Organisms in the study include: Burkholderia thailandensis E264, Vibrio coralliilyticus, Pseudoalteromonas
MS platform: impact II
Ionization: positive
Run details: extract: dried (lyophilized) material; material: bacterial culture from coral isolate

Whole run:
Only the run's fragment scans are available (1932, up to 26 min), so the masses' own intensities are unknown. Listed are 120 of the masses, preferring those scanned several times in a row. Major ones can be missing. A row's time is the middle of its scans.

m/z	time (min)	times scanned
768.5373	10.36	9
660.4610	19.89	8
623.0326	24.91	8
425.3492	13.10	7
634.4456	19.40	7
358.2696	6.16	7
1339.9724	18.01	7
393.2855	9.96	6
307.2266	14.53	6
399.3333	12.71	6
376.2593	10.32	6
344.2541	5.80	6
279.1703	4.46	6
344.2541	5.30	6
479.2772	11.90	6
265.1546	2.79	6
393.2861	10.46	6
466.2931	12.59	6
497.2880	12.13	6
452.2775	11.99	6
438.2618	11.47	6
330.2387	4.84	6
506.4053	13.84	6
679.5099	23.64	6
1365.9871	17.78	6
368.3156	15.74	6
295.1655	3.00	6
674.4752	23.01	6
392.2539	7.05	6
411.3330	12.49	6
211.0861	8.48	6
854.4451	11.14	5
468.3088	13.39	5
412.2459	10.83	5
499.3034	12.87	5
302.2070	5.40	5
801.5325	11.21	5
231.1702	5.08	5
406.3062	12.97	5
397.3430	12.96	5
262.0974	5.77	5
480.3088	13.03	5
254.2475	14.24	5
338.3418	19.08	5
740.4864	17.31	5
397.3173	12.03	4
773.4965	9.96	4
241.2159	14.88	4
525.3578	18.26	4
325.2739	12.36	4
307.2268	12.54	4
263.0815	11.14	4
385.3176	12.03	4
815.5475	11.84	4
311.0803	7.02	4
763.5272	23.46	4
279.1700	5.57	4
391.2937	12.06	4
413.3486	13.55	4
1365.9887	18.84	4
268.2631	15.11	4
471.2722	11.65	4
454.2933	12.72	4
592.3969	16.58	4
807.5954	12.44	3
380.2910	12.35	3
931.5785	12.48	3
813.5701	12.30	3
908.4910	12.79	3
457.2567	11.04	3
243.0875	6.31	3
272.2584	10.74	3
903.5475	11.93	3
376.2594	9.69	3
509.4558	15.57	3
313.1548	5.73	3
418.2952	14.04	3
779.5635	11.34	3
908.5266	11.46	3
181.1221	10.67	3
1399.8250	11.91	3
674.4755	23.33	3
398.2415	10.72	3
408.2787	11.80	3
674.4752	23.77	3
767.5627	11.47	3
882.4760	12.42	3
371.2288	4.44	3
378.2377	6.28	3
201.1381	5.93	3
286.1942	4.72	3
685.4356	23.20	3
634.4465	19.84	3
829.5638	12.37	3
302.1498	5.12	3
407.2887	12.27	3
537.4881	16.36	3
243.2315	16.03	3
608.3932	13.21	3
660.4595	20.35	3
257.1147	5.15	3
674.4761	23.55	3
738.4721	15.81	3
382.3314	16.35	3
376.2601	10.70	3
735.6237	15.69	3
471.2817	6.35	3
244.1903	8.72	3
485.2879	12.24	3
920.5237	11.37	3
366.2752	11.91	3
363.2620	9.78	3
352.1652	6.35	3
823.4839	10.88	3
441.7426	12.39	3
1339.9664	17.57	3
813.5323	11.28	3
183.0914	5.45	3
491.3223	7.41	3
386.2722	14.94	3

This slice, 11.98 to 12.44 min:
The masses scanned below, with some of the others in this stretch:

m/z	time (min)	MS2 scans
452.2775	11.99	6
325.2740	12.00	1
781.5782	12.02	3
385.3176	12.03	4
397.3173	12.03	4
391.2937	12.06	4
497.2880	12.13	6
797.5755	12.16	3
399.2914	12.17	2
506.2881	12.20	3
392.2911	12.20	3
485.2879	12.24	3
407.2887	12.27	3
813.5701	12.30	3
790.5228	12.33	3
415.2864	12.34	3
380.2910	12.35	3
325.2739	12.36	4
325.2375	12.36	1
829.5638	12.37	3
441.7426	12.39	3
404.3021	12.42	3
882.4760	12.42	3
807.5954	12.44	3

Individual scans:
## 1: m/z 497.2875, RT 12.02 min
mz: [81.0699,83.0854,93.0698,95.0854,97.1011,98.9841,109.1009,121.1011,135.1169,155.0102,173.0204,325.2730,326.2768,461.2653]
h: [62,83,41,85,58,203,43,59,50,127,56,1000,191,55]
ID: Fragment formulas: 325.2730 C20H37O3+, 155.0102 C3H8O5P+, 98.9841 H4O4P+, 95.0854 C7H11+, 83.0854 C6H11+, 81.0699 C6H9+. C23H46O9P+; most likely C23H45O9P as [M+H]+. No structure assigned. Confidence 0.99. Class: Glycerophospholipids.

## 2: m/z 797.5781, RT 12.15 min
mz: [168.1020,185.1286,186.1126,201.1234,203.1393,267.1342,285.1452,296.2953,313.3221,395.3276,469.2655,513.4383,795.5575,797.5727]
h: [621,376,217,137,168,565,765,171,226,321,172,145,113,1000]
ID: No formula scored well. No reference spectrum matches.

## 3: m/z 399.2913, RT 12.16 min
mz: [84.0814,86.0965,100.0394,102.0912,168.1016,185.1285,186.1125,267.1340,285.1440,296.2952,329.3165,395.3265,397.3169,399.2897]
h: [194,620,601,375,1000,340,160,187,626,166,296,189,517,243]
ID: Small ions: 100.0394 C4H6NO2+, 86.0965 C5H12N+, 84.0814 C5H10N+. Possible markers: 86.0965 (leucine or isoleucine immonium), 84.0814 (lysine or pipecolate immonium). No formula scored well. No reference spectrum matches.

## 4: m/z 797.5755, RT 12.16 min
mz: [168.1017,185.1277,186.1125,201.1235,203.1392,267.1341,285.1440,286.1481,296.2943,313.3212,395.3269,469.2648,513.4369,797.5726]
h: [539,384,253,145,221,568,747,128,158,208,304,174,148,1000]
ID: No formula scored well. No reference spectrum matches.

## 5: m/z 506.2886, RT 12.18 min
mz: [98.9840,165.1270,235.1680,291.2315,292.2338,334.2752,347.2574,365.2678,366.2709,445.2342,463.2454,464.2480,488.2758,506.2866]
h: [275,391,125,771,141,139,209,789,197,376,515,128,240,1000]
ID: C24H45NO8P+; most likely C24H44NO8P as [M+H]+. No structure assigned. Confidence 0.99.
Possible structures for C24H44NO8P [M+H]+ (probability):
  CCCCCc1cc(C)c(CCCCCCCCC(=O)OCC(O)COP(=O)(O)OCCN)o1 (in silico) (0.11)
  CCCCCc1cc(C)c(CCCCCCCCC(=O)OC(CO)COP(=O)(O)OCCN)o1 (in silico) (0.03)
  none of these (0.86)

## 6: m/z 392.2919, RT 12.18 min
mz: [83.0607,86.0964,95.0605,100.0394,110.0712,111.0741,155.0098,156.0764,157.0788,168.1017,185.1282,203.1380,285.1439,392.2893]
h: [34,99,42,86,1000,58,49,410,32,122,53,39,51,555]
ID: Assigned ions: 168.1017 C9H14NO2+, 156.0764 C6H10N3O2+, 110.0712 C5H8N3+. C22H38N3O3+; most likely C22H37N3O3 as [M+H]+. No structure assigned. Confidence 0.96. Class: Carboxylic acids and derivatives.

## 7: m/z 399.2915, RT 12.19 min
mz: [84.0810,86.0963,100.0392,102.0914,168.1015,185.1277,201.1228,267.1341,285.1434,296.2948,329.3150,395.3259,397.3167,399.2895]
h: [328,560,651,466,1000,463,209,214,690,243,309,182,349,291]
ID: Small ions: 102.0914 C5H12NO+, 100.0392 C4H6NO2+, 86.0963 C5H12N+, 84.0810 C5H10N+. Possible markers: 86.0963 (leucine or isoleucine immonium), 84.0810 (lysine or pipecolate immonium). No formula scored well. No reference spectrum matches.

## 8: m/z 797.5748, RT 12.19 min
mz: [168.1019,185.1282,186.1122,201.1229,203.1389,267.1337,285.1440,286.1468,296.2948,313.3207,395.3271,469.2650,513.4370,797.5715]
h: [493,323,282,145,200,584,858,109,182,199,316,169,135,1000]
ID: No formula scored well. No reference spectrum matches.

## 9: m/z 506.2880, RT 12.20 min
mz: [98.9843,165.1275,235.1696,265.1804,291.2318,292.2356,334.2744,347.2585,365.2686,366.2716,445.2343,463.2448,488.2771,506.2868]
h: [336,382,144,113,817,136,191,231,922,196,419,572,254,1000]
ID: C24H45NO8P+; most likely C24H44NO8P as [M+H]+. No structure assigned. Confidence 0.98. Class: Glycerophospholipids.
Possible structures for C24H44NO8P [M+H]+ (probability):
  CCCCCc1cc(C)c(CCCCCCCCC(=O)OCC(O)COP(=O)(O)OCCN)o1 (in silico) (0.11)
  CCCCCc1cc(C)c(CCCCCCCCC(=O)OC(CO)COP(=O)(O)OCCN)o1 (in silico) (0.03)
  none of these (0.86)

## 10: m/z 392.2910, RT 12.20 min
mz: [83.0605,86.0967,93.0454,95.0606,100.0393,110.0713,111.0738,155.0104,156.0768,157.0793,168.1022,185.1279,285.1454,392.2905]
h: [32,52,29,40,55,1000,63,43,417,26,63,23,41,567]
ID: C22H38N3O3+; most likely C22H37N3O3 as [M+H]+. No structure assigned. Confidence 0.97. Class: Carboxylic acids and derivatives.

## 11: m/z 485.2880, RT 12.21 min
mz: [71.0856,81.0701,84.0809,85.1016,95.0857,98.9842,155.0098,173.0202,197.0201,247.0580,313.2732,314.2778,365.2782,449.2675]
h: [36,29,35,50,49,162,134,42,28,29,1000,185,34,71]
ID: [M+H]+ of C22H45O9P. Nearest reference: LPG 16:0; the fit is partial. (lysophosphatidylglycerol)

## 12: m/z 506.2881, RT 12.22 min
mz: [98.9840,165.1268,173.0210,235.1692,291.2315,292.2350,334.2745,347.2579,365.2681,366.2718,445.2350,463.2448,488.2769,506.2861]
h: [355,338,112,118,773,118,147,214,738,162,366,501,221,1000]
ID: C24H45NO8P+; most likely C24H44NO8P as [M+H]+. No structure assigned. Confidence 0.98.
Possible structures for C24H44NO8P [M+H]+ (probability):
  CCCCCc1cc(C)c(CCCCCCCCC(=O)OCC(O)COP(=O)(O)OCCN)o1 (in silico) (0.11)
  CCCCCc1cc(C)c(CCCCCCCCC(=O)OC(CO)COP(=O)(O)OCCN)o1 (in silico) (0.03)
  none of these (0.86)

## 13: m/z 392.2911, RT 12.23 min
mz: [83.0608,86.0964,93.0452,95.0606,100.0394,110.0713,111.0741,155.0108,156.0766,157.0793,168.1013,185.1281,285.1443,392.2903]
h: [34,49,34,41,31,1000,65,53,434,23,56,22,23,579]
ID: C22H38N3O3+; most likely C22H37N3O3 as [M+H]+. No structure assigned. Confidence 0.98. Class: Carboxylic acids and derivatives.

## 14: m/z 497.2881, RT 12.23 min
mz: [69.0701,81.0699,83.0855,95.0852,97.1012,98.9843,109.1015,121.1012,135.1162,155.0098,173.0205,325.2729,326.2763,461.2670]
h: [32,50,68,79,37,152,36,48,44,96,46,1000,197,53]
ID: C23H46O9P+; most likely C23H45O9P as [M+H]+. No structure assigned. Confidence 0.99. Class: Glycerophospholipids.

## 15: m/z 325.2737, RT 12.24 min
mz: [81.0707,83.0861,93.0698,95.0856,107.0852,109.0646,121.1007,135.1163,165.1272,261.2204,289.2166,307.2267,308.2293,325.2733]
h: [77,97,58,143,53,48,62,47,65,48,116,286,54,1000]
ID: Fragment formulas: 165.1272 C11H17O+, 95.0856 C7H11+, 83.0861 C6H11+, 81.0707 C6H9+. Ion formula probably C20H37O3+. Confidence 0.59.

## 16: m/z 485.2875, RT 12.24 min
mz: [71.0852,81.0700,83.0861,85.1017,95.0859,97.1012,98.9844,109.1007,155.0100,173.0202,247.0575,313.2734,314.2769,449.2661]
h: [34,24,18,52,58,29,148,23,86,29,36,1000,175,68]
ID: C22H45O9P, [M+H]+: LPG 16:0 or an isomer (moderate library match).

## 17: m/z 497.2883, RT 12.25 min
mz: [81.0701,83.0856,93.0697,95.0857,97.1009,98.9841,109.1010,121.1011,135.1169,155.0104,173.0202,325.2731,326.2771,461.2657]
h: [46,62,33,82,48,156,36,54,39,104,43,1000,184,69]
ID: Fragments: 325.2731 C20H37O3+, 98.9841 H4O4P+. C23H46O9P+; most likely C23H45O9P as [M+H]+. No structure assigned. Confidence 0.99. Class: Glycerophospholipids.

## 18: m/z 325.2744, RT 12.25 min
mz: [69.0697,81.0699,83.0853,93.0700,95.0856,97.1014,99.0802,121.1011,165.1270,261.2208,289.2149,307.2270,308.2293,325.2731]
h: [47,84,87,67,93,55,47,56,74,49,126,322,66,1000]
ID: Ion formula probably C20H37O3+. Confidence 0.59.

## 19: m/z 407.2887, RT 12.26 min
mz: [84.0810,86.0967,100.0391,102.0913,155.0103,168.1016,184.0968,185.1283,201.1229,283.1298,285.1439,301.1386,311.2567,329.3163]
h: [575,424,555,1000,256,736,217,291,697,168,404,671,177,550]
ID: Small ions: 102.0913 C5H12NO+, 100.0391 C4H6NO2+, 86.0967 C5H12N+, 84.0810 C5H10N+. Possible markers: 86.0967 (leucine or isoleucine immonium), 84.0810 (lysine or pipecolate immonium). Formula candidates: C23H39N2O4+ 0.13. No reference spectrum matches.

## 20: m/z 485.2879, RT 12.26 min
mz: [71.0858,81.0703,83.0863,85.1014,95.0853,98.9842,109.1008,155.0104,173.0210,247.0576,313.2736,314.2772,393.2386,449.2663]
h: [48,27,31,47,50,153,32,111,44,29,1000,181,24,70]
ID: C22H45O9P, [M+H]+: LPG 16:0 or an isomer (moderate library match). Compound class: lysophosphatidylglycerol.

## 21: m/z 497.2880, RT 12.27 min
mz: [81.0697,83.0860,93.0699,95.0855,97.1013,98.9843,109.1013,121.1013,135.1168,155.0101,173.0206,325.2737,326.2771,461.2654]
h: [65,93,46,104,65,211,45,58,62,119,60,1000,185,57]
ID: C23H46O9P+; most likely C23H45O9P as [M+H]+. No structure assigned. Confidence 0.98.

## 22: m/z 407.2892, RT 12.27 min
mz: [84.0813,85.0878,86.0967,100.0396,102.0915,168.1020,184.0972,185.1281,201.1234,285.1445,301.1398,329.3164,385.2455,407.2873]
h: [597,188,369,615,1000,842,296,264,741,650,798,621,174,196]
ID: Small ions: 102.0915 C5H12NO+, 100.0396 C4H6NO2+, 86.0967 C5H12N+, 84.0813 C5H10N+. Possible markers: 86.0967 (leucine or isoleucine immonium), 84.0813 (lysine or pipecolate immonium). No formula scored well. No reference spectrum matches.

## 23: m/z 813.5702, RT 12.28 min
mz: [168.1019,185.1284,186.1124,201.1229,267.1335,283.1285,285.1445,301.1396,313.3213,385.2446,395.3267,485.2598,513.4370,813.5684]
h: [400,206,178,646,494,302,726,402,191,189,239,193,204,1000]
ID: No formula scored well. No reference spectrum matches.

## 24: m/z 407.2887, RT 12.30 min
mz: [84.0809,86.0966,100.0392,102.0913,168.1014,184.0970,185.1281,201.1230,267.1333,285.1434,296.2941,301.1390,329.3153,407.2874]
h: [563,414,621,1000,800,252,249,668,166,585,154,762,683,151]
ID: Small ions: 102.0913 C5H12NO+, 100.0392 C4H6NO2+, 86.0966 C5H12N+, 84.0809 C5H10N+. Possible markers: 86.0966 (leucine or isoleucine immonium), 84.0809 (lysine or pipecolate immonium). No formula scored well. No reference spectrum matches.

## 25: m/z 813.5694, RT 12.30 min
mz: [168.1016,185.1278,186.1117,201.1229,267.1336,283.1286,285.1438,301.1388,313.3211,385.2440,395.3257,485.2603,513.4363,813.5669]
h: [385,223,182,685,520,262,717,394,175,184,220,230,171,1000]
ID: No formula scored well. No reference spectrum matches.

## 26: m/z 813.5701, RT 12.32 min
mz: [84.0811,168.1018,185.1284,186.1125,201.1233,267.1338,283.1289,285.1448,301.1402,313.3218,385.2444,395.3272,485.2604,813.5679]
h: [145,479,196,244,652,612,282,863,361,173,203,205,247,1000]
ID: Small ions: 84.0811 C5H10N+. Possible markers: 84.0811 (lysine or pipecolate immonium). No formula scored well. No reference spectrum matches.

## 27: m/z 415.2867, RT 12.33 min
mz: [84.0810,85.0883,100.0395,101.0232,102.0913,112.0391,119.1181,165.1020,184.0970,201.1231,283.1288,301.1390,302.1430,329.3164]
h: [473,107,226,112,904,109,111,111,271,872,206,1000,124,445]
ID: Small ions: 119.1181 C5H15N2O+, 102.0913 C5H12NO+, 101.0232 C4H5O3+, 100.0395 C4H6NO2+, 84.0810 C5H10N+. Possible markers: 84.0810 (lysine or pipecolate immonium). No formula scored well. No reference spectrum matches.

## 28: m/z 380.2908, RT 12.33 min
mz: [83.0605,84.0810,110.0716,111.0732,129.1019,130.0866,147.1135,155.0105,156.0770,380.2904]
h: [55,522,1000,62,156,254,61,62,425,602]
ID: Fragments: 110.0716 C5H8N3+, 84.0810 C5H10N+. C21H38N3O3+; most likely C21H37N3O3 as [M+H]+. No structure assigned. Confidence 0.98. Class: Carboxylic acids and derivatives.

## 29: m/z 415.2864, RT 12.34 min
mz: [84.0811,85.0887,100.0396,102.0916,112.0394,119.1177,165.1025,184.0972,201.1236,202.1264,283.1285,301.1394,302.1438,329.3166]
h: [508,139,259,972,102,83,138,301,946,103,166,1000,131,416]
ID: Small ions: 165.1025 C9H13N2O+, 112.0394 C5H6NO2+, 102.0916 C5H12NO+, 100.0396 C4H6NO2+, 84.0811 C5H10N+. Possible markers: 84.0811 (lysine or pipecolate immonium). No formula scored well. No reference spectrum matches.

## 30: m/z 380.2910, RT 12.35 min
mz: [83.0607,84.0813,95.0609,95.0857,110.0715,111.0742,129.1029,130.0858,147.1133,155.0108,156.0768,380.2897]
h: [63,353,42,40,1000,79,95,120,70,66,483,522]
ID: C21H38N3O3+; most likely C21H37N3O3 as [M+H]+. No structure assigned. Confidence 0.98. Class: Carboxylic acids and derivatives.

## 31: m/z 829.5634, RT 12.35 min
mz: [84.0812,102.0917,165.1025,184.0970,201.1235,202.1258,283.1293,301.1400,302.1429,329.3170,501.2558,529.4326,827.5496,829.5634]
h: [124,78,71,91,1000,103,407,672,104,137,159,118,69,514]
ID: Assigned product ions: 501.2558 C22H37N4O9+, 201.1235 C9H17N2O3+. C41H77N6O11+; most likely C41H76N6O11 as [M+H]+. No structure assigned. Confidence 0.80.
Possible structures for C41H76N6O11 [M+H]+ (probability):
  CCCCCCCCCCCCCC(=O)NCCCCCN(O)C(=O)CCC(=O)NCCCCCN(O)C(=O)CCC(=O)NCCCCCN(O)C(=O)CCC(=O)O (in silico) (0.14)
  CC(C)CCCCCCCCCCC(=O)N(O)CCCCCNC(=O)CCC(=O)N(O)CCCCCNC(=O)CCC(=O)N(O)CCCCCNC(=O)CCC(=O)O (in silico) (0.03)
  none of these (0.83)

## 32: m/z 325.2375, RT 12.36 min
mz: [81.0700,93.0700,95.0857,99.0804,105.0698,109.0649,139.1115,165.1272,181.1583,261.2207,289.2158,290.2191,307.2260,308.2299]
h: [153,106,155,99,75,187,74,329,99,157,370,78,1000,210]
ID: Assigned product ions: 307.2260 C19H31O3+, 289.2158 C19H29O2+. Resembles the [M+H]+ spectrum of FA 18:2;O (m/z 297.2424); the precursor differs by +CO. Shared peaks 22, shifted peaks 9. So [M+H]+ of C19H32O4. The scaffold is a hypothesis.

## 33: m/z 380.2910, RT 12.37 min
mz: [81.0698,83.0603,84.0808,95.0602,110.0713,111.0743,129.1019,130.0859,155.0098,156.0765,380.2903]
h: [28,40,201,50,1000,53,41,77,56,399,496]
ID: Fragments: 156.0765 C6H10N3O2+, 110.0713 C5H8N3+. C21H38N3O3+; most likely C21H37N3O3 as [M+H]+. No structure assigned. Confidence 0.99.

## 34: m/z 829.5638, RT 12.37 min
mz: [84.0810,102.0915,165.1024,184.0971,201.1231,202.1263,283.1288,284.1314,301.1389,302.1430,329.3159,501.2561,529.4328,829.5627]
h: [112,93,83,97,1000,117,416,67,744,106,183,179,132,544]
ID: Fragment formulas: 529.4328 C28H57N4O5+, 501.2561 C22H37N4O9+, 329.3159 C19H41N2O2+, 301.1389 C13H21N2O6+, 201.1231 C9H17N2O3+, 84.0810 C5H10N+. C41H77N6O11+; most likely C41H76N6O11 as [M+H]+. No structure assigned. Confidence 0.80.
Possible structures for C41H76N6O11 [M+H]+ (probability):
  CCCCCCCCCCCCCC(=O)NCCCCCN(O)C(=O)CCC(=O)NCCCCCN(O)C(=O)CCC(=O)NCCCCCN(O)C(=O)CCC(=O)O (in silico) (0.14)
  CC(C)CCCCCCCCCCC(=O)N(O)CCCCCNC(=O)CCC(=O)N(O)CCCCCNC(=O)CCC(=O)N(O)CCCCCNC(=O)CCC(=O)O (in silico) (0.03)
  none of these (0.83)

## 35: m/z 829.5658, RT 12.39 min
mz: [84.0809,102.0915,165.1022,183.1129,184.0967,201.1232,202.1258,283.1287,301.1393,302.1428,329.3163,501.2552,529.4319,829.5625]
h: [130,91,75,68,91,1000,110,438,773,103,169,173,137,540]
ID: Assigned ions: 529.4319 C28H57N4O5+, 501.2552 C22H37N4O9+, 329.3163 C19H41N2O2+, 201.1232 C9H17N2O3+. C41H77N6O11+; most likely C41H76N6O11 as [M+H]+. No structure assigned. Confidence 0.80.
Possible structures for C41H76N6O11 [M+H]+ (probability):
  CCCCCCCCCCCCCC(=O)NCCCCCN(O)C(=O)CCC(=O)NCCCCCN(O)C(=O)CCC(=O)NCCCCCN(O)C(=O)CCC(=O)O (in silico) (0.14)
  CC(C)CCCCCCCCCCC(=O)N(O)CCCCCNC(=O)CCC(=O)N(O)CCCCCNC(=O)CCC(=O)N(O)CCCCCNC(=O)CCC(=O)O (in silico) (0.03)
  none of these (0.83)

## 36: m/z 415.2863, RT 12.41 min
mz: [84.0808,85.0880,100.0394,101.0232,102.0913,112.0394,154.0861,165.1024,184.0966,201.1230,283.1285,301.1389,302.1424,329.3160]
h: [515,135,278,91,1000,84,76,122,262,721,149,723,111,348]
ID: Small ions: 165.1024 C9H13N2O+, 102.0913 C5H12NO+, 101.0232 C4H5O3+, 100.0394 C4H6NO2+, 84.0808 C5H10N+. Possible markers: 84.0808 (lysine or pipecolate immonium). No formula scored well. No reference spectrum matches.

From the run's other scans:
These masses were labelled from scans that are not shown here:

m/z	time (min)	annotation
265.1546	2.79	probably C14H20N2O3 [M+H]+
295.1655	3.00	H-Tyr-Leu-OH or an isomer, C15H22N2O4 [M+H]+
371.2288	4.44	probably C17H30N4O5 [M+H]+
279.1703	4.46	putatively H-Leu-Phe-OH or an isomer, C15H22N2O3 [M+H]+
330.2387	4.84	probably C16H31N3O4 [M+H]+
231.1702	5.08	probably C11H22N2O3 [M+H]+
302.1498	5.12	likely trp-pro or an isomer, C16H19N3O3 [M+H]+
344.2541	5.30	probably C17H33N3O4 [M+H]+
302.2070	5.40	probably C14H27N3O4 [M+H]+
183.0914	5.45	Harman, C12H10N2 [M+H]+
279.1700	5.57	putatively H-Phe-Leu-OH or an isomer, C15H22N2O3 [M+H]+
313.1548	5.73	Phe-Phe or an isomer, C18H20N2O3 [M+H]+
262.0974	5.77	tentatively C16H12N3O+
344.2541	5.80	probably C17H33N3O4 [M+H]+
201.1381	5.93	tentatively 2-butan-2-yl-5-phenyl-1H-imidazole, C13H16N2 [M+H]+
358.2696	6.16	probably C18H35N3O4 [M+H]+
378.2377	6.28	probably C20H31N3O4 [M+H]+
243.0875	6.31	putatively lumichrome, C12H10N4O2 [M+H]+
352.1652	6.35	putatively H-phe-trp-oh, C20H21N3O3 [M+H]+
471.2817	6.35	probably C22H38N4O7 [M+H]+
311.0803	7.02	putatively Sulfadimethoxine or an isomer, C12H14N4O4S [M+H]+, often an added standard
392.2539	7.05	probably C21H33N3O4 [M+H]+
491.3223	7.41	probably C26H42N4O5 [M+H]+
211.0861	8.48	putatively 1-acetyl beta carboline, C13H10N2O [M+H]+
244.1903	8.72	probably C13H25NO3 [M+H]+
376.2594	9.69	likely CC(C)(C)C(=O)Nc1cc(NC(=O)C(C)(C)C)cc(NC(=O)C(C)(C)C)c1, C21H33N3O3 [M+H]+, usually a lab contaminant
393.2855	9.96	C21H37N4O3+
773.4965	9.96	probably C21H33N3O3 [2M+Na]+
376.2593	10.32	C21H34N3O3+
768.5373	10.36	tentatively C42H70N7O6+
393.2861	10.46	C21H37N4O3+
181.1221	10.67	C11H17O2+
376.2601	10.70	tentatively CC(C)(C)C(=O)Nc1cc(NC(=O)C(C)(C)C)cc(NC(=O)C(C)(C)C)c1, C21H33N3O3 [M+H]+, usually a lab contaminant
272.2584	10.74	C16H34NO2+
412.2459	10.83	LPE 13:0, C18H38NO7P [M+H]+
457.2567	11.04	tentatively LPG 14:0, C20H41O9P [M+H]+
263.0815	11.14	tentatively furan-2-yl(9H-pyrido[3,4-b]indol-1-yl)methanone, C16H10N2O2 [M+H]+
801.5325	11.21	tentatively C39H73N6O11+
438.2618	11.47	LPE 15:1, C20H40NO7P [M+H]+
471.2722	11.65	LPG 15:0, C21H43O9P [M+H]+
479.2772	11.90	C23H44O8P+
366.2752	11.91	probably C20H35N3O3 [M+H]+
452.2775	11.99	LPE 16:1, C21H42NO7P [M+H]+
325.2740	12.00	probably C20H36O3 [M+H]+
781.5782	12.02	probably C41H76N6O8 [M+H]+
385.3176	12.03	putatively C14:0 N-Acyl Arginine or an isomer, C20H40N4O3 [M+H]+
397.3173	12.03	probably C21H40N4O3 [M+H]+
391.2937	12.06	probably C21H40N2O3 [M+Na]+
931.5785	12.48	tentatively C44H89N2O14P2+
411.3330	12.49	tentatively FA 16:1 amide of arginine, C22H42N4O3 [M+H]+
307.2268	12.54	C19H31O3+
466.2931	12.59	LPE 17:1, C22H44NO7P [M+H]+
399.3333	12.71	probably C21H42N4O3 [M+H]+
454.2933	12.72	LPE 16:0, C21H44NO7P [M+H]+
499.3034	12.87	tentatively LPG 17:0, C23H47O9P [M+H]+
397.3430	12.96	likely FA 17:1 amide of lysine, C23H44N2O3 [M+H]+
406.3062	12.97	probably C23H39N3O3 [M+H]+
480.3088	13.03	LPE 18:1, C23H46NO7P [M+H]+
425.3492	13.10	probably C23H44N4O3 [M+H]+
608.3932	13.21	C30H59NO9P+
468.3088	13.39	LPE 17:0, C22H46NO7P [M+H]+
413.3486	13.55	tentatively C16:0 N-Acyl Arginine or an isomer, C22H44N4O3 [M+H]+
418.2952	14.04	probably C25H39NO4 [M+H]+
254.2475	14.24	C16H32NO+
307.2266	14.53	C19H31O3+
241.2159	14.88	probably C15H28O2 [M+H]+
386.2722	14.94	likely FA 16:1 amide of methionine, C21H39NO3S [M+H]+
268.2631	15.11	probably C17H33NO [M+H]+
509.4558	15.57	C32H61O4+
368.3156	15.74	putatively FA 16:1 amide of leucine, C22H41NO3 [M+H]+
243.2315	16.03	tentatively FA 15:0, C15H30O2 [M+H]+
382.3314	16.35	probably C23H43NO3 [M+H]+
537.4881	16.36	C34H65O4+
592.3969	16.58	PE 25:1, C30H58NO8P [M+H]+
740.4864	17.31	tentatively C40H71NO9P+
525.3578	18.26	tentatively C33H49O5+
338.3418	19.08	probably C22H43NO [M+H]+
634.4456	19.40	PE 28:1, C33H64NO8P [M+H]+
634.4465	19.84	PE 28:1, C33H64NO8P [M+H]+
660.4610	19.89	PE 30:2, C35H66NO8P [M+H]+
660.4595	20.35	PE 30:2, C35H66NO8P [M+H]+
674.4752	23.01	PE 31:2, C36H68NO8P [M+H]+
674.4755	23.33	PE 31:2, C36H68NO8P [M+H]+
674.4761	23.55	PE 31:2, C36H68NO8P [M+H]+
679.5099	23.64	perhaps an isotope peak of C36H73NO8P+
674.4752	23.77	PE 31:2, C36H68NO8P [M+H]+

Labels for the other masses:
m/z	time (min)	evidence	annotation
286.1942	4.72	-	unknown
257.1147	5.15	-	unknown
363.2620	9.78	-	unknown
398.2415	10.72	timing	probably [M+Na]+ of the molecule that gives 376.2601 (C21H33N3O3), usually a lab contaminant
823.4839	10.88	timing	probably [2M+H]+ of the molecule that gives 412.2459 (LPE 13:0)
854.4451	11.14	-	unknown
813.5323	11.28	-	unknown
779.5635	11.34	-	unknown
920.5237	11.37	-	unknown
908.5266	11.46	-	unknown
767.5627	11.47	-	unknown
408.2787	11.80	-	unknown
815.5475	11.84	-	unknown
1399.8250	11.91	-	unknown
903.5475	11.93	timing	probably [2M+H]+ of the molecule that gives 452.2775 (LPE 16:1)
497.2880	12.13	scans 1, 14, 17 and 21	probably C23H45O9P [M+H]+
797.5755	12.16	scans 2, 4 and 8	unknown
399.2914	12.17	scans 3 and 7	unknown
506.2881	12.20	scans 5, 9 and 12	probably C24H44NO8P [M+H]+
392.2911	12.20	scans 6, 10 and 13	probably C22H37N3O3 [M+H]+
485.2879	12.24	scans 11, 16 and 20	tentatively LPG 16:0 or an isomer, C22H45O9P [M+H]+
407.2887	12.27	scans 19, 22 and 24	unknown
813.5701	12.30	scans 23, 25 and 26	unknown
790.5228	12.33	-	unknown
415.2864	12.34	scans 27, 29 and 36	unknown
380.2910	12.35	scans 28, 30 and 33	probably C21H37N3O3 [M+H]+
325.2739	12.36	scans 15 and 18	tentatively C20H37O3+
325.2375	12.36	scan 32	probably C19H32O4 [M+H]+
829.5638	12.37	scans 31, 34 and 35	probably C41H76N6O11 [M+H]+
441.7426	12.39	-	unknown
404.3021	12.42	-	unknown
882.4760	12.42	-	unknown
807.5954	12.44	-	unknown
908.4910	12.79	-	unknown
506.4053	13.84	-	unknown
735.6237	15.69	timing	probably [2M+H]+ of the molecule that gives 368.3156 (putatively FA 16:1 amide of leucine)
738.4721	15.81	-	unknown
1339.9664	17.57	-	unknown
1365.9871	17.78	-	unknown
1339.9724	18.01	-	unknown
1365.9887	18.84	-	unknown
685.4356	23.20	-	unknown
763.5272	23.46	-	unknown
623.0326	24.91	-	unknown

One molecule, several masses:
- At 10.70 min, 2 masses probably come from one molecule, tentatively CC(C)(C)C(=O)Nc1cc(NC(=O)C(C)(C)C)cc(NC(=O)C(C)(C)C)c1 (C21H33N3O3), usually a lab contaminant: 376.2601 [M+H]+ and 398.2415 [M+Na]+.
- At 10.83 min, 2 masses probably come from one molecule, LPE 13:0 (C18H38NO7P): 412.2459 [M+H]+ and 823.4839 [2M+H]+.
- At 11.99 min, 2 masses probably come from one molecule, LPE 16:1 (C21H42NO7P): 452.2775 [M+H]+ and 903.5475 [2M+H]+.
- At 15.74 min, 2 masses probably come from one molecule, putatively FA 16:1 amide of leucine (C22H41NO3): 368.3156 [M+H]+ and 735.6237 [2M+H]+.